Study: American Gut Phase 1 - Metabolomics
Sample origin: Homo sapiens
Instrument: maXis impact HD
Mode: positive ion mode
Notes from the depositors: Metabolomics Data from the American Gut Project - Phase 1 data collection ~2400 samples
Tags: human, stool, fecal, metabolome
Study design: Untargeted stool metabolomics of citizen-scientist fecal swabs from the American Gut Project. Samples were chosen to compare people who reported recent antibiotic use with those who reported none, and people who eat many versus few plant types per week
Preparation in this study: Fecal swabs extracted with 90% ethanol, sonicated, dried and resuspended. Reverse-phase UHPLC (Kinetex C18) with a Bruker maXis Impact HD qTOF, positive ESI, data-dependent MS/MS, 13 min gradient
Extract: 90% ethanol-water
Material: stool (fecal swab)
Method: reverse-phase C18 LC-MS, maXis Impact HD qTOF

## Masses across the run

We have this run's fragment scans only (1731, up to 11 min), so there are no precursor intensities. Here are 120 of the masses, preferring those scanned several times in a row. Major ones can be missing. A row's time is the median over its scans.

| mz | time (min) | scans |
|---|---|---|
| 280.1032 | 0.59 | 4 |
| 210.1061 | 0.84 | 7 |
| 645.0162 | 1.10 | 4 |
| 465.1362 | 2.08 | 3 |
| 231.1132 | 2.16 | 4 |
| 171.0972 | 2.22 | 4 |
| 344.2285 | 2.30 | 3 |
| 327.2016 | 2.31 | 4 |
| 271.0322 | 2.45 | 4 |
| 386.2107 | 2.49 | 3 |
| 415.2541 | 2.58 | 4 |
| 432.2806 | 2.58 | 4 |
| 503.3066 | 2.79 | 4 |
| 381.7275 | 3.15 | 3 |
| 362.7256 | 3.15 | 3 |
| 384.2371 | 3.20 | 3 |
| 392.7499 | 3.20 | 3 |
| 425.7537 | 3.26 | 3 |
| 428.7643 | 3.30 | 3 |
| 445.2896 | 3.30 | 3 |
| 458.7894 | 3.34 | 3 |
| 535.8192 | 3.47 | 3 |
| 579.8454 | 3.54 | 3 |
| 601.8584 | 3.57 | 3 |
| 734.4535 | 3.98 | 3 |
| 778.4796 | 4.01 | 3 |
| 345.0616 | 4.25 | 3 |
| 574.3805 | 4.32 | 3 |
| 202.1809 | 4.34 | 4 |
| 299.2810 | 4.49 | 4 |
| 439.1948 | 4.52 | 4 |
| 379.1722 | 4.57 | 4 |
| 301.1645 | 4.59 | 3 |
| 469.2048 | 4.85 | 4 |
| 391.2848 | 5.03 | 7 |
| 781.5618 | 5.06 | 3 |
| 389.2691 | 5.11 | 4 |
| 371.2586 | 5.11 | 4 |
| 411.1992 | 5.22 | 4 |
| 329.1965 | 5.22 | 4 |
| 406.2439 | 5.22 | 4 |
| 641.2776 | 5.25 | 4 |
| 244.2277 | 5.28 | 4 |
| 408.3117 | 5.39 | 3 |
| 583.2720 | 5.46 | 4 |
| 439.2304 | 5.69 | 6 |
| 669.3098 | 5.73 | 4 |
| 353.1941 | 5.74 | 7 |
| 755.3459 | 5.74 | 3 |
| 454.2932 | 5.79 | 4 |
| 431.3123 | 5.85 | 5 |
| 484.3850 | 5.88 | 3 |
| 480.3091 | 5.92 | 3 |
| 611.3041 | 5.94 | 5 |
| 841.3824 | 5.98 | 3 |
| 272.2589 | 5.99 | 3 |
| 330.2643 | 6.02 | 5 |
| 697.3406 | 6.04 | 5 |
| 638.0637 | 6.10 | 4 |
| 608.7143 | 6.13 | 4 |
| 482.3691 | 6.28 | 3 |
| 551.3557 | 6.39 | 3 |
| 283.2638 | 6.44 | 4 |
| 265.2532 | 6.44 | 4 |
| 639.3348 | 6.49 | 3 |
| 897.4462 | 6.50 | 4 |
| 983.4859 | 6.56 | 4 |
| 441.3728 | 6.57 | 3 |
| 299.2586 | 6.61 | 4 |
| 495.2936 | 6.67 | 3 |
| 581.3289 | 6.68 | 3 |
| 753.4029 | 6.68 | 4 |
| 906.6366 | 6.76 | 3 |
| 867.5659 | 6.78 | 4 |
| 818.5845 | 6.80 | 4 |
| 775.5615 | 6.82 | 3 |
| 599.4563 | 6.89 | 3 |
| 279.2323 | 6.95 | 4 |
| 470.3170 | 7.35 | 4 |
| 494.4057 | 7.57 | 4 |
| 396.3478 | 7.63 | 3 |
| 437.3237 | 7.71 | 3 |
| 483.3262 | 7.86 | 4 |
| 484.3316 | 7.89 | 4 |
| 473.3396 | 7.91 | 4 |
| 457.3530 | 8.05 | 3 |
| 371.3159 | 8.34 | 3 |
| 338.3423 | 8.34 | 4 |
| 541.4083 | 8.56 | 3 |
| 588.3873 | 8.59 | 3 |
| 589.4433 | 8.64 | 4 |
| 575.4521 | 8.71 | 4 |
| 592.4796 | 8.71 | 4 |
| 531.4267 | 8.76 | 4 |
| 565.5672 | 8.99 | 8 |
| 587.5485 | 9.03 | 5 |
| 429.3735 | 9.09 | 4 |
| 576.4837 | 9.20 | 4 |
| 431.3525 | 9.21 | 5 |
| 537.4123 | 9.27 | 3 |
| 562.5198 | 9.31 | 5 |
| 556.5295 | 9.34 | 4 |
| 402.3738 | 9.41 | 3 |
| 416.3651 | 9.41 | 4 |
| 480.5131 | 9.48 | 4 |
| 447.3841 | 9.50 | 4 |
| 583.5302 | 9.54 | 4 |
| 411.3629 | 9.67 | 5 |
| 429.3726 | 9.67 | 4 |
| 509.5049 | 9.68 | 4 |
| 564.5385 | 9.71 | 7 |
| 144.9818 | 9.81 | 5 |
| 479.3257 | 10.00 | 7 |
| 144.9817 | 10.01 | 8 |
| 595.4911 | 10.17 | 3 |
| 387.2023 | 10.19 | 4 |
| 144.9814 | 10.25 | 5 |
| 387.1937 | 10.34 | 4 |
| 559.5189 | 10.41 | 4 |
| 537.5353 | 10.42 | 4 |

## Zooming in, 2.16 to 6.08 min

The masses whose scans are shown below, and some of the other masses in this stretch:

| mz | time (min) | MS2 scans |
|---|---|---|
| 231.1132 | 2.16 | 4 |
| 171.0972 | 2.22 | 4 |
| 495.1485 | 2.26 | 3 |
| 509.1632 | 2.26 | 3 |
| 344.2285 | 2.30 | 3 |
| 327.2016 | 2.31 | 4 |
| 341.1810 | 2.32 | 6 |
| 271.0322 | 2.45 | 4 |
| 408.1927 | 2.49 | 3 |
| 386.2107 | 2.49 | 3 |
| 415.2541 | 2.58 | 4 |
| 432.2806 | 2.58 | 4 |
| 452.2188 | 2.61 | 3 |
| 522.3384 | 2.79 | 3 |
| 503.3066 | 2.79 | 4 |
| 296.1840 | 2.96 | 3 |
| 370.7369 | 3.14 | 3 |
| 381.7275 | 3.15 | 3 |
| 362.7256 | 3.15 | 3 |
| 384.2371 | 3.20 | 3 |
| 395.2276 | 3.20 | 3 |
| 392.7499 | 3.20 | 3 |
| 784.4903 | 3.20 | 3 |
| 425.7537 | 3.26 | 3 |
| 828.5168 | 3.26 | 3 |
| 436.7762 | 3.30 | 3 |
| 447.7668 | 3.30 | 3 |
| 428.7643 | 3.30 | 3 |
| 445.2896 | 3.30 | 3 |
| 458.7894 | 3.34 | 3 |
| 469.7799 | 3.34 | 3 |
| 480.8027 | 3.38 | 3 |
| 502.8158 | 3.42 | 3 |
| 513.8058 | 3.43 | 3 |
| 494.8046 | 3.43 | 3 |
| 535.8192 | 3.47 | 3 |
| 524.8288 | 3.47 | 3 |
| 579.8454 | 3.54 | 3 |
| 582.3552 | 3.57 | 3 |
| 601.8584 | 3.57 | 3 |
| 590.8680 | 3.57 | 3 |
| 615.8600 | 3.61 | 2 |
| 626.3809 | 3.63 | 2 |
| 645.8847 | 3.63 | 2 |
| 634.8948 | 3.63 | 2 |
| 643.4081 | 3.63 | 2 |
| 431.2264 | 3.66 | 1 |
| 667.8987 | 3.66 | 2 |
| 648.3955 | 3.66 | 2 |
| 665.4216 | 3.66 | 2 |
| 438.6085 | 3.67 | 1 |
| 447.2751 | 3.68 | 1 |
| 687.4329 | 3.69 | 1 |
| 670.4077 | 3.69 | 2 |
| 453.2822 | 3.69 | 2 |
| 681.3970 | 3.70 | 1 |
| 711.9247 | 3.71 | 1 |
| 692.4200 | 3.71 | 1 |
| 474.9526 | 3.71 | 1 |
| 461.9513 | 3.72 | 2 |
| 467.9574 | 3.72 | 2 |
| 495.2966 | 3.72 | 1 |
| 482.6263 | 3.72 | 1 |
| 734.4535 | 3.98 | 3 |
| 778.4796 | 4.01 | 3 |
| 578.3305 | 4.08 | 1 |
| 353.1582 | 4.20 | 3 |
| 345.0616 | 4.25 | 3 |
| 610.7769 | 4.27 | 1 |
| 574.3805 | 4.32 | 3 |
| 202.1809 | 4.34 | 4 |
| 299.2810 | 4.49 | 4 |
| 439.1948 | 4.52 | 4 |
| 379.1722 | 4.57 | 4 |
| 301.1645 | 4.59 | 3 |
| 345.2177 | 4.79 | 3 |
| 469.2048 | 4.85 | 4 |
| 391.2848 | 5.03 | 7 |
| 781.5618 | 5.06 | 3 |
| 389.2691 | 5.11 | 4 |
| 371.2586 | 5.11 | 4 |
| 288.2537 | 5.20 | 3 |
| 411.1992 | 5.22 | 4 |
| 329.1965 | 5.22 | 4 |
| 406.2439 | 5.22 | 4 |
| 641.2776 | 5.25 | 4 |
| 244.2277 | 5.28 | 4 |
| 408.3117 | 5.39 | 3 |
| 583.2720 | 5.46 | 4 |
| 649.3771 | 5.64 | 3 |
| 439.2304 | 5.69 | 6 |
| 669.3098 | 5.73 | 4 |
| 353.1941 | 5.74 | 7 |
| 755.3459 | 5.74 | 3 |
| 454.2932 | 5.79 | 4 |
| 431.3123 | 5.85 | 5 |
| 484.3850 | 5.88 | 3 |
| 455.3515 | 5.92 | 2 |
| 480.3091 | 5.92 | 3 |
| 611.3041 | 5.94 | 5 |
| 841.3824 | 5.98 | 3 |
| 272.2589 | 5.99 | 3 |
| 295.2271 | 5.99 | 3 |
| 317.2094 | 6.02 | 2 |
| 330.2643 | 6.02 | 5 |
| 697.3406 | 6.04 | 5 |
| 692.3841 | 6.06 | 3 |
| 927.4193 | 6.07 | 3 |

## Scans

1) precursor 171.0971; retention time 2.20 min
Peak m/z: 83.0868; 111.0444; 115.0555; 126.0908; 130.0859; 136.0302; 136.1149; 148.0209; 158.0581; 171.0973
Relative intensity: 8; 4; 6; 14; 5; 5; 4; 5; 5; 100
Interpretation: No confident formula. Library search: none.

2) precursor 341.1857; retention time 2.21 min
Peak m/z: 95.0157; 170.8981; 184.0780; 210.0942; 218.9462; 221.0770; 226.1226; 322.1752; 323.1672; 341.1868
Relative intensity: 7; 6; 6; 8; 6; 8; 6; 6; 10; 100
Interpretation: Tentative composition C20H25N2O3+. This scan alone may not settle the call.

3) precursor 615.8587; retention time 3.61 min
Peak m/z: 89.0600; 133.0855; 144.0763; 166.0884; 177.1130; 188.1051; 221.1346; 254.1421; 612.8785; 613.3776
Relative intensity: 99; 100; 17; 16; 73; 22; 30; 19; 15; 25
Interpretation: By mass alone: 144.0763 C5H10N3O2+, 89.0600 C4H9O2+. Often a marker: 89.0600 (polyethylene glycol unit); isomers are possible. No confident formula. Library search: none.

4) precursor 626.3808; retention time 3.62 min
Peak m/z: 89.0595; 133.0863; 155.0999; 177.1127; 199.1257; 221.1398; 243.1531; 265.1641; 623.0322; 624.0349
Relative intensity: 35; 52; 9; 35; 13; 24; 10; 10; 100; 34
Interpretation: By mass alone: 89.0595 C4H9O2+. Often a marker: 89.0595 (polyethylene glycol unit); isomers are possible. No confident formula. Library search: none.

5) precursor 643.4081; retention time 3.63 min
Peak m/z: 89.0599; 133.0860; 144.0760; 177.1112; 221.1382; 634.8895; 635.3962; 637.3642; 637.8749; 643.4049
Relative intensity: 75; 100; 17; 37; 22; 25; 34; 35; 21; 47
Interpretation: Tentative composition C34H59O11+. This scan alone may not settle the call. (p = 0.73).
Annotated peaks: 89.0599 = C4H9O2+ | 221.1382 = C10H21O5+ | 643.4049 = precursor

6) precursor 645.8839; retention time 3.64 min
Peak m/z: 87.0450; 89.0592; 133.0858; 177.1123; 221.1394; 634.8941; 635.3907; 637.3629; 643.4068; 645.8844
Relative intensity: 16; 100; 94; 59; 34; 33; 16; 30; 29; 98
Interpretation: By mass alone: 89.0592 C4H9O2+. Often a marker: 89.0592 (polyethylene glycol unit); isomers are possible. No confident formula. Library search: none.

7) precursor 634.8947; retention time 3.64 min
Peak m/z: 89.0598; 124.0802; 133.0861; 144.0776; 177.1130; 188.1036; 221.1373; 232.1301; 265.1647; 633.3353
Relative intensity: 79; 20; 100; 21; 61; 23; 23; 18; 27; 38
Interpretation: By mass alone: 89.0598 C4H9O2+. Often a marker: 89.0598 (polyethylene glycol unit); isomers are possible. No confident formula. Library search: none.

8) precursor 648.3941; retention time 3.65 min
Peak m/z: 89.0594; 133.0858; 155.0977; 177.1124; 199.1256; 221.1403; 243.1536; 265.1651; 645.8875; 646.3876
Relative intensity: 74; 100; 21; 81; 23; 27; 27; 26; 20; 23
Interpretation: Tentative composition C32H58NO12+. This scan alone may not settle the call. (p = 0.76).
Annotated peaks: 89.0594 = C4H9O2+ | 221.1403 = C13H19NO2+• | 265.1651 = C12H25O6+

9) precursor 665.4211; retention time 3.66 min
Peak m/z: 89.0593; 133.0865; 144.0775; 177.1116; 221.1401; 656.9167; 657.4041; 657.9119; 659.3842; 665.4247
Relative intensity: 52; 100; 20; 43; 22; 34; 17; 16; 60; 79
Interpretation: Tentative composition C32H61N2O12+. Another ion of the same compound would help confirm this. (p = 0.70).
Annotated peaks: 89.0593 = C4H9O2+ | 665.4247 = precursor

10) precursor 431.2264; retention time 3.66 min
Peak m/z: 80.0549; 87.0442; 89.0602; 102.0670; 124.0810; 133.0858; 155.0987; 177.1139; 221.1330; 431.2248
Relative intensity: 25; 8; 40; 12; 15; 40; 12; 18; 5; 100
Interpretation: Likely formula C19H36O9 ([M+Na]+, ion C19H36NaO9+). Another ion of the same compound would help confirm this. (p = 0.85).
Annotated peaks: 87.0442 = C4H7O2+ | 89.0602 = C4H9O2+ | 221.1330 = C17H17+ | 431.2248 = precursor

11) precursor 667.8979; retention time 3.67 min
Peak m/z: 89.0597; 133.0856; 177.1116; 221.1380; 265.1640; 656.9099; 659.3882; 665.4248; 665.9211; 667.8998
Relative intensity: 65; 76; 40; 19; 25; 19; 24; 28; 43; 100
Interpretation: By mass alone: 89.0597 C4H9O2+. Often a marker: 89.0597 (polyethylene glycol unit); isomers are possible. No confident formula. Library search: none.

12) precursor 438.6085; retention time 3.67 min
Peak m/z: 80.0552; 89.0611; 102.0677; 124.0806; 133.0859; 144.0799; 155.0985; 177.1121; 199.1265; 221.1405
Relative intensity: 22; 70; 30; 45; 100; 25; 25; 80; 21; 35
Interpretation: No confident formula. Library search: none.

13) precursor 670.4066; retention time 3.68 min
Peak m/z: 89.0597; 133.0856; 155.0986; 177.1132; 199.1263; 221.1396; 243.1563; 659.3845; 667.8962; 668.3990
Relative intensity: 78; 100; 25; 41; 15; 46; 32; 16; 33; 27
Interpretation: By mass alone: 89.0597 C4H9O2+. Often a marker: 89.0597 (polyethylene glycol unit); isomers are possible. No confident formula. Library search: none.

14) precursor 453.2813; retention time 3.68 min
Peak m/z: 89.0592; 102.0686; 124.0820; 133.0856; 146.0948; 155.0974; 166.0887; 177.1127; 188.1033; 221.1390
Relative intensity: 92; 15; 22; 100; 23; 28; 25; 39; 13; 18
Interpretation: By mass alone: 89.0592 C4H9O2+. Often a marker: 89.0592 (polyethylene glycol unit); isomers are possible. No confident formula. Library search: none.

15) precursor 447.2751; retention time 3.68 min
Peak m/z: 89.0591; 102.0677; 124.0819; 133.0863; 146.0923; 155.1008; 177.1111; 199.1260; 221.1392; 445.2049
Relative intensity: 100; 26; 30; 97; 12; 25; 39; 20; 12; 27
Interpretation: Tentative composition C26H39O6+. Another ion of the same compound would help confirm this. (p = 0.70)

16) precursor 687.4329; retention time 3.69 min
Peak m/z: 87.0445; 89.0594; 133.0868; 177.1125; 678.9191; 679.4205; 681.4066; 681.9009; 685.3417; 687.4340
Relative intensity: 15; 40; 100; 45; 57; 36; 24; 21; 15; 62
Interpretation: By mass alone: 89.0594 C4H9O2+, 87.0445 C4H7O2+. Often a marker: 89.0594 (polyethylene glycol unit); isomers are possible. No confident formula. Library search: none.

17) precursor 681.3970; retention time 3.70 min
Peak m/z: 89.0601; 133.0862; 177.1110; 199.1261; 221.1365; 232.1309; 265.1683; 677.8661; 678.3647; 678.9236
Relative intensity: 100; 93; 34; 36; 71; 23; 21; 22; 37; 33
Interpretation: By mass alone: 89.0601 C4H9O2+. Often a marker: 89.0601 (polyethylene glycol unit); isomers are possible. No confident formula. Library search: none.

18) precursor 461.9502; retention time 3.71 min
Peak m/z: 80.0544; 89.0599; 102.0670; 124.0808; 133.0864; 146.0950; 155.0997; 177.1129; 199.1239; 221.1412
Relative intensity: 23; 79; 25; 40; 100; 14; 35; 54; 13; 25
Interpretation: By mass alone: 89.0599 C4H9O2+. Often a marker: 89.0599 (polyethylene glycol unit); isomers are possible. No confident formula. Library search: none.

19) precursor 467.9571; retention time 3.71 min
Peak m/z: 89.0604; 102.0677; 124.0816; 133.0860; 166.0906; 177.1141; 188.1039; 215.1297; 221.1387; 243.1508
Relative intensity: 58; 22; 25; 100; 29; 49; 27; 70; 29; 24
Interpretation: No confident formula. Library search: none.

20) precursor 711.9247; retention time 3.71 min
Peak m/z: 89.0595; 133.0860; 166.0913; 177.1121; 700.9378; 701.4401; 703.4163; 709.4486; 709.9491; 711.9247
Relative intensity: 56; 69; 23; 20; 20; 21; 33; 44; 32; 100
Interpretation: By mass alone: 89.0595 C4H9O2+. Often a marker: 89.0595 (polyethylene glycol unit); isomers are possible. No confident formula. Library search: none.

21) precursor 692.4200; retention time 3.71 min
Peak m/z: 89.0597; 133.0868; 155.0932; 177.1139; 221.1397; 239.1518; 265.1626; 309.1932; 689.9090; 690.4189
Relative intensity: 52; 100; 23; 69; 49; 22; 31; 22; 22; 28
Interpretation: Tentative composition C34H62NO13+. This scan alone may not settle the call. (p = 0.88).
Annotated peaks: 89.0597 = C4H9O2+ | 239.1518 = C13H21NO3+• | 309.1932 = C17H27NO4+•

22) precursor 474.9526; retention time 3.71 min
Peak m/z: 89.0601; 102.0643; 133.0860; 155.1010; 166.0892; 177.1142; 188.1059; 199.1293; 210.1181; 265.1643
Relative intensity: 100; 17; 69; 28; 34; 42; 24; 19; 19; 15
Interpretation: By mass alone: 89.0601 C4H9O2+. Often a marker: 89.0601 (polyethylene glycol unit); isomers are possible. No confident formula. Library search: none.

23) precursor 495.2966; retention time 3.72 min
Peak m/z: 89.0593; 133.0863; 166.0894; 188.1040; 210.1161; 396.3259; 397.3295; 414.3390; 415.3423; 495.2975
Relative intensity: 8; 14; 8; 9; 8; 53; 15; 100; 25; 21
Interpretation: Tentative composition C28H39N4O4+. This spectrum alone may not be enough to confirm it. Much of the strong signal is not assigned to this ion.

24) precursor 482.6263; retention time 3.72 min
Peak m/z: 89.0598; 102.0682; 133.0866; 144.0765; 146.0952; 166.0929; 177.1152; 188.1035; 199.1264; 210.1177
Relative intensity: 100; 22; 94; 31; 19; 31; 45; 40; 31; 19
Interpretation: By mass alone: 144.0765 C5H10N3O2+, 89.0598 C4H9O2+. Often a marker: 89.0598 (polyethylene glycol unit); isomers are possible. No confident formula. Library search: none.

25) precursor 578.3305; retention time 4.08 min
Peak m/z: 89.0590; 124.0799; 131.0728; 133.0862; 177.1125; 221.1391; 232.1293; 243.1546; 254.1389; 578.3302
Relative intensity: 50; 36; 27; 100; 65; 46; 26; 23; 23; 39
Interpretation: No confident formula. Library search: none.

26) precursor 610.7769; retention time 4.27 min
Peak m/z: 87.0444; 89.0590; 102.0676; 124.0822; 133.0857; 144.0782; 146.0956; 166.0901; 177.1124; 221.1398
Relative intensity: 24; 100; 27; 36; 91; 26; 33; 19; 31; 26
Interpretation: By mass alone: 87.0444 C4H7O2+. No confident formula. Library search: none.

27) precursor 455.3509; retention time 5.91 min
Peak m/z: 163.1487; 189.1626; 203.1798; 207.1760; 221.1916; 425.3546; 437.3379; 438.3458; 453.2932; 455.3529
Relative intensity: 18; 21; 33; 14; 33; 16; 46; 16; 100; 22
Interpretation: The ion is C30H47O3+. This scan alone may not settle the call.

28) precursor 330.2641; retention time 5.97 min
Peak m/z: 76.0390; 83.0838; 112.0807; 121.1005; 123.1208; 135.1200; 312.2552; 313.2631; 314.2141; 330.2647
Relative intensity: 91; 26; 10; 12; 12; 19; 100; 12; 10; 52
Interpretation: The ion is C18H36NO4+. This scan alone may not settle the call.

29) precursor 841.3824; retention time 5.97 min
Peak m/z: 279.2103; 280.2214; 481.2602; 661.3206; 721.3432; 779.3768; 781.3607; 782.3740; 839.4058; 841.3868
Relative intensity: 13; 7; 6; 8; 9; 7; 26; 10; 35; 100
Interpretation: Tentative composition C39H62NaO18+. Another ion of the same compound would help confirm this. (p = 0.71).
Annotated peaks: 279.2103 = C21H27+ | 661.3206 = C33H50NaO12+ (loss of C6H12O6) | 781.3607 = C37H58NaO16+ (loss of C2H4O2) | 782.3740 = C39H58O16+• | 841.3868 = precursor

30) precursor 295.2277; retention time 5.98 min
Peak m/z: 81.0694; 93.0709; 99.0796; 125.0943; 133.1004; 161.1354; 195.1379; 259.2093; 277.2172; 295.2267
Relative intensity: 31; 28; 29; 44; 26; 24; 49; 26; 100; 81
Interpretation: The ion is C18H31O3+. This scan alone may not settle the call. (p = 0.98).
Annotated peaks: 81.0694 = C6H9+ | 99.0796 = C6H11O+ (loss of C12H20O2) | 195.1379 = C12H19O2+ (loss of C6H12O) | 277.2172 = C18H29O2+ (loss of H2O) | 295.2267 = precursor

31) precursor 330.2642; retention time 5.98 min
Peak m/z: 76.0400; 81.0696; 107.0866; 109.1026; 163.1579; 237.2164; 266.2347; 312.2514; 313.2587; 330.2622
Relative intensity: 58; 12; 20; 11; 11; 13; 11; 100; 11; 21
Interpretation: The ion is C18H36NO4+.

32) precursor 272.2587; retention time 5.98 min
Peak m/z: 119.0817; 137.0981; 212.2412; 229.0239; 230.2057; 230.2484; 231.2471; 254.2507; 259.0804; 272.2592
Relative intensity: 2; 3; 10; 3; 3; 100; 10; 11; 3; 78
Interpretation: Likely formula C16H33NO2 ([M+H]+, ion C16H34NO2+). This scan alone may not settle the call. (p = 0.71).
Candidates for C16H33NO2 [M+H]+, with the chance of each: 44% N-dodecyl-N-(2-hydroxyethyl)acetamide, CCCCCCCCCCCCN(CCO)C(C)=O | 3% CC(=O)NCCCCCCCCCCCCCCO (in silico) | 53% other
Annotated peaks: 230.2484 = C14H32NO+ (loss of C2H2O) | 272.2592 = precursor

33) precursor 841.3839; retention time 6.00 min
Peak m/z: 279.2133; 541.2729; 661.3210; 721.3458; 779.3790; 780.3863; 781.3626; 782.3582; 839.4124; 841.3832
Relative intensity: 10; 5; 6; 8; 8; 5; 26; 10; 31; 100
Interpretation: Tentative composition C39H62NaO18+. Another ion of the same compound would help confirm this.

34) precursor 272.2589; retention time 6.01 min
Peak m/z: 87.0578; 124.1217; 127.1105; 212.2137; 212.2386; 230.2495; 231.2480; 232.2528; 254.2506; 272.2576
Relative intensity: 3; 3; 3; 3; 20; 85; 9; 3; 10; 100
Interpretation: The ion is C16H34NO2+. This scan alone may not settle the call.

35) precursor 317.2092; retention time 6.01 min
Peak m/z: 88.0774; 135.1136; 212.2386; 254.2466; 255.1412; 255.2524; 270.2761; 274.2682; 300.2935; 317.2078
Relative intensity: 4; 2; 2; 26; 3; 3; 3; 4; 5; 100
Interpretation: The ion is C18H30NaO3+. Another ion of the same compound would help confirm this.

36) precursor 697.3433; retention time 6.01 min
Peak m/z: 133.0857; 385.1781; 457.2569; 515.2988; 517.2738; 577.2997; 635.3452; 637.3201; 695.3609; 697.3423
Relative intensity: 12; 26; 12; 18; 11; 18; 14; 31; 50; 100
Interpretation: Tentative composition C33H54NaO14+. This scan alone may not settle the call.

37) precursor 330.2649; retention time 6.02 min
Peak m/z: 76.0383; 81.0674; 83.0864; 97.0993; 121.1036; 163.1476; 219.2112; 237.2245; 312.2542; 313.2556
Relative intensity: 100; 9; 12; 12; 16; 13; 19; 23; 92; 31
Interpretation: The ion is C18H36NO4+. This scan alone may not settle the call.

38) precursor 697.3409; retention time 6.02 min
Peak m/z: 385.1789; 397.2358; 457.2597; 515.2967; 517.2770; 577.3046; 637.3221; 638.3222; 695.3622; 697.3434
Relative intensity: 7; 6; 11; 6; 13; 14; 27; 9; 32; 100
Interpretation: Tentative composition C33H54NaO14+. This scan alone may not settle the call.

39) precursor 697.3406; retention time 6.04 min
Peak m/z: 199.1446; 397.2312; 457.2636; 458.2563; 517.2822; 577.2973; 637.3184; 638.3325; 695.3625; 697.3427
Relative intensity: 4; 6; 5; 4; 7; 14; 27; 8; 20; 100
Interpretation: Tentative composition C33H54NaO14+. This scan alone may not settle the call.

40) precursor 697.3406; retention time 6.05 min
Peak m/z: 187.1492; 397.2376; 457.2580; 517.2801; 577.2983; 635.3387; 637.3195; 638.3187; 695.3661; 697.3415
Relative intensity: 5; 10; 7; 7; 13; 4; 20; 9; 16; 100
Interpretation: Tentative composition C33H54NaO14+. This scan alone may not settle the call.

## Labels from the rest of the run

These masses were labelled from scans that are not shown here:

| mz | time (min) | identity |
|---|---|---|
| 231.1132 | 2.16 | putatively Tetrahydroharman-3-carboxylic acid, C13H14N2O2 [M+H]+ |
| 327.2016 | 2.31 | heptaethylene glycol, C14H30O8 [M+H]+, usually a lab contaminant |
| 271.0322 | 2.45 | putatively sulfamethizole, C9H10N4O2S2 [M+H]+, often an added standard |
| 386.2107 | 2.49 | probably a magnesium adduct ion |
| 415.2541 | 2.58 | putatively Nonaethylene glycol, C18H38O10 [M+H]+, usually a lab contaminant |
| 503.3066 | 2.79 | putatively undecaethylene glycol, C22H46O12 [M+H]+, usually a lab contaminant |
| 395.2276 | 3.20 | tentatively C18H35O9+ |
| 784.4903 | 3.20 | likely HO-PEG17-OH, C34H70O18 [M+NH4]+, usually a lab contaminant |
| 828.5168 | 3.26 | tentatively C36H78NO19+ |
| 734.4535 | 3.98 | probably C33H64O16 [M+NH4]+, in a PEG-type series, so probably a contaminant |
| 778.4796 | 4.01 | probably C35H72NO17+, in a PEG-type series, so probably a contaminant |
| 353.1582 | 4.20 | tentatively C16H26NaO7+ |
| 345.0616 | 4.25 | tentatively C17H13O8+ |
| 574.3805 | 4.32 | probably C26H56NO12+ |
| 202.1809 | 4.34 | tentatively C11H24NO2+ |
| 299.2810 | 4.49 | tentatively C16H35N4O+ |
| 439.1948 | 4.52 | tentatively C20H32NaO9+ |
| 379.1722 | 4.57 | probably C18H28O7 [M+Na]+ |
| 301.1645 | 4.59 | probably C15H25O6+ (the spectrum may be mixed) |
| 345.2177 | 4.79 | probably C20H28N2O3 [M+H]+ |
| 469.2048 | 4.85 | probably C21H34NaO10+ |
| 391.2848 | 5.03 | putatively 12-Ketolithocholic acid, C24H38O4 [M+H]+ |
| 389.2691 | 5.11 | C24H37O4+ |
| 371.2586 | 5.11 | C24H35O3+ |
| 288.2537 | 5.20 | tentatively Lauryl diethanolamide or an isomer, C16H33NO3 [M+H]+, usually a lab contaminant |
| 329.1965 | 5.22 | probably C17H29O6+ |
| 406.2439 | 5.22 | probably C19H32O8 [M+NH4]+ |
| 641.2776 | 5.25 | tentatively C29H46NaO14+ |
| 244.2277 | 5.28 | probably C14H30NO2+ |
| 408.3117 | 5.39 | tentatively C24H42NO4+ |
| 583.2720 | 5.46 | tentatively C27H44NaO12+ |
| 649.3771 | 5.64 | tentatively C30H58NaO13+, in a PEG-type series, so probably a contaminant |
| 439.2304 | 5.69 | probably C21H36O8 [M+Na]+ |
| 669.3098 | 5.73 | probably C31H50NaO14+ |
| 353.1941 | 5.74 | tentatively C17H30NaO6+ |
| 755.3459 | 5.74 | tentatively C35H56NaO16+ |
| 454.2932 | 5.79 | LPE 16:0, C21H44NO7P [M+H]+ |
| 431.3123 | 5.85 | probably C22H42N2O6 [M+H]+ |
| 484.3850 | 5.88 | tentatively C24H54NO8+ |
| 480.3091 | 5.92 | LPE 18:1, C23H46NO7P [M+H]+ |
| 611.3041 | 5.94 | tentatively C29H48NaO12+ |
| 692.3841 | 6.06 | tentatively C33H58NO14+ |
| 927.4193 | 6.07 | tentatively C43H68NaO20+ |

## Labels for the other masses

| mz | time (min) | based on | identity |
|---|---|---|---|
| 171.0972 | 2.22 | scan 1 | unassigned |
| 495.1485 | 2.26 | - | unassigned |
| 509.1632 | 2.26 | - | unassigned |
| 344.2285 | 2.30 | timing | probably [M+NH4]+ of the molecule that gives 327.2016 (heptaethylene glycol), usually a lab contaminant |
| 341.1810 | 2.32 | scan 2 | tentatively C20H25N2O3+ |
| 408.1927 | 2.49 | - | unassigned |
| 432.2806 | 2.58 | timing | probably [M+NH4]+ of the molecule that gives 415.2541 (putatively Nonaethylene glycol), usually a lab contaminant |
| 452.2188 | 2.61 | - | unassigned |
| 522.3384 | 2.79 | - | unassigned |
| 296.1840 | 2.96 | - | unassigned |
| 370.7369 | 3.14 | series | probably an ethoxylated polymer, in a series 44.026 Da apart in neutral mass |
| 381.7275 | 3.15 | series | probably an ethoxylated polymer, in a series 44.026 Da apart in neutral mass |
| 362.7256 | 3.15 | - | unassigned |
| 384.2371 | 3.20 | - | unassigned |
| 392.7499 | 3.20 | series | probably an ethoxylated polymer, in a series 44.026 Da apart in neutral mass |
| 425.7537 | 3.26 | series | probably an ethoxylated polymer, in a series 44.026 Da apart in neutral mass |
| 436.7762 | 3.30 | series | probably an ethoxylated polymer, in a series 44.026 Da apart in neutral mass |
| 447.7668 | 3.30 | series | probably an ethoxylated polymer, in a series 44.026 Da apart in neutral mass |
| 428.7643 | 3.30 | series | probably an ethoxylated polymer, in a series 44.026 Da apart in neutral mass |
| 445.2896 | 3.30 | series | probably an ethoxylated polymer, in a series 44.026 Da apart in neutral mass |
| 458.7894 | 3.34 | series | probably an ethoxylated polymer, in a series 44.026 Da apart in neutral mass |
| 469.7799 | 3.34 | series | probably an ethoxylated polymer, in a series 44.026 Da apart in neutral mass |
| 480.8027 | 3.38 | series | probably an ethoxylated polymer, in a series 44.026 Da apart in neutral mass |
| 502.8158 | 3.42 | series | probably an ethoxylated polymer, in a series 44.026 Da apart in neutral mass |
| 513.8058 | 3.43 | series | probably an ethoxylated polymer, in a series 44.026 Da apart in neutral mass |
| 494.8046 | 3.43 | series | probably an ethoxylated polymer, in a series 44.026 Da apart in neutral mass |
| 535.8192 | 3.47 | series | probably an ethoxylated polymer, in a series 44.026 Da apart in neutral mass |
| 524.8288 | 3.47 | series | probably an ethoxylated polymer, in a series 44.026 Da apart in neutral mass |
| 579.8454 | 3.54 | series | probably an ethoxylated polymer, in a series 44.026 Da apart in neutral mass |
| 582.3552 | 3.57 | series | probably an ethoxylated polymer, in a series 44.026 Da apart in neutral mass |
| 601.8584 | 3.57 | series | probably an ethoxylated polymer, in a series 44.026 Da apart in neutral mass |
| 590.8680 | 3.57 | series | probably an ethoxylated polymer, in a series 44.026 Da apart in neutral mass |
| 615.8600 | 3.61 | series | probably an ethoxylated polymer, in a series 44.026 Da apart in neutral mass |
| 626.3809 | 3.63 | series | probably an ethoxylated polymer, in a series 44.026 Da apart in neutral mass |
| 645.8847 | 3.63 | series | probably an ethoxylated polymer, in a series 44.026 Da apart in neutral mass |
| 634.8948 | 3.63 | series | probably an ethoxylated polymer, in a series 44.026 Da apart in neutral mass |
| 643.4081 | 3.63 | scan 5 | tentatively C34H59O11+, in a PEG-type series, so probably a contaminant |
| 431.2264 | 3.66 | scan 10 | probably C19H36O9 [M+Na]+ |
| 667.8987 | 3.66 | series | probably an ethoxylated polymer, in a series 44.026 Da apart in neutral mass |
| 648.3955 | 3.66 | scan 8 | tentatively C32H58NO12+, in a PEG-type series, so probably a contaminant |
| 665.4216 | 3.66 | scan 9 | tentatively C32H61N2O12+ |
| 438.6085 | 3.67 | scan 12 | unassigned |
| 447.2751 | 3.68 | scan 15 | tentatively C26H39O6+, in a PEG-type series, so probably a contaminant |
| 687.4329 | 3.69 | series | probably an ethoxylated polymer, in a series 44.026 Da apart in neutral mass |
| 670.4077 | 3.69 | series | probably an ethoxylated polymer, in a series 44.026 Da apart in neutral mass |
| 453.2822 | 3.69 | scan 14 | unassigned |
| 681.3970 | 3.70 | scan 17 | unassigned |
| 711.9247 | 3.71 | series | probably an ethoxylated polymer, in a series 44.026 Da apart in neutral mass |
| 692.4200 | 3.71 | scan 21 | tentatively C34H62NO13+, in a PEG-type series, so probably a contaminant |
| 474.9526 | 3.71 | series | probably an ethoxylated polymer, in a series 44.026 Da apart in neutral mass |
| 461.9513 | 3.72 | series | probably an ethoxylated polymer, in a series 44.026 Da apart in neutral mass |
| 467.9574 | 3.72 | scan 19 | unassigned |
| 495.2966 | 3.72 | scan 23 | tentatively C28H39N4O4+ (the spectrum may be mixed) |
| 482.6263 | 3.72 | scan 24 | unassigned |
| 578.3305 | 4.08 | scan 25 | unassigned |
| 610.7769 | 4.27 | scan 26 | unassigned |
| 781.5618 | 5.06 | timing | probably [2M+H]+ of the molecule that gives 391.2848 (putatively 12-Ketolithocholic acid) |
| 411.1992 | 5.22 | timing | probably [M+Na]+ of the molecule that gives 406.2439 (C19H32O8) |
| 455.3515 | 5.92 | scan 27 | probably C30H47O3+ |
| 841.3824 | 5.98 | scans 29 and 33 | tentatively C39H62NaO18+ |
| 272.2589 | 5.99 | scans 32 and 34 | probably C16H33NO2 [M+H]+ |
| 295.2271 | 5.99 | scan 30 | probably C18H31O3+ |
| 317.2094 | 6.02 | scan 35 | probably C18H30NaO3+ |
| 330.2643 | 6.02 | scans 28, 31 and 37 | probably C18H36NO4+ |
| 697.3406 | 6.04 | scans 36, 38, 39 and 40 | tentatively C33H54NaO14+ |

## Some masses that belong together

- At 2.31 min, 2 masses probably come from one molecule, heptaethylene glycol (C14H30O8), usually a lab contaminant: 327.2016 [M+H]+ and 344.2285 [M+NH4]+.
- At 2.58 min, 2 masses probably come from one molecule, putatively Nonaethylene glycol (C18H38O10), usually a lab contaminant: 415.2541 [M+H]+ and 432.2806 [M+NH4]+.
- At 5.03 min, 2 masses probably come from one molecule, putatively 12-Ketolithocholic acid (C24H38O4): 391.2848 [M+H]+ and 781.5618 [2M+H]+.
- At 5.22 min, 2 masses probably come from one molecule, C19H32O8: 406.2439 [M+NH4]+ and 411.1992 [M+Na]+.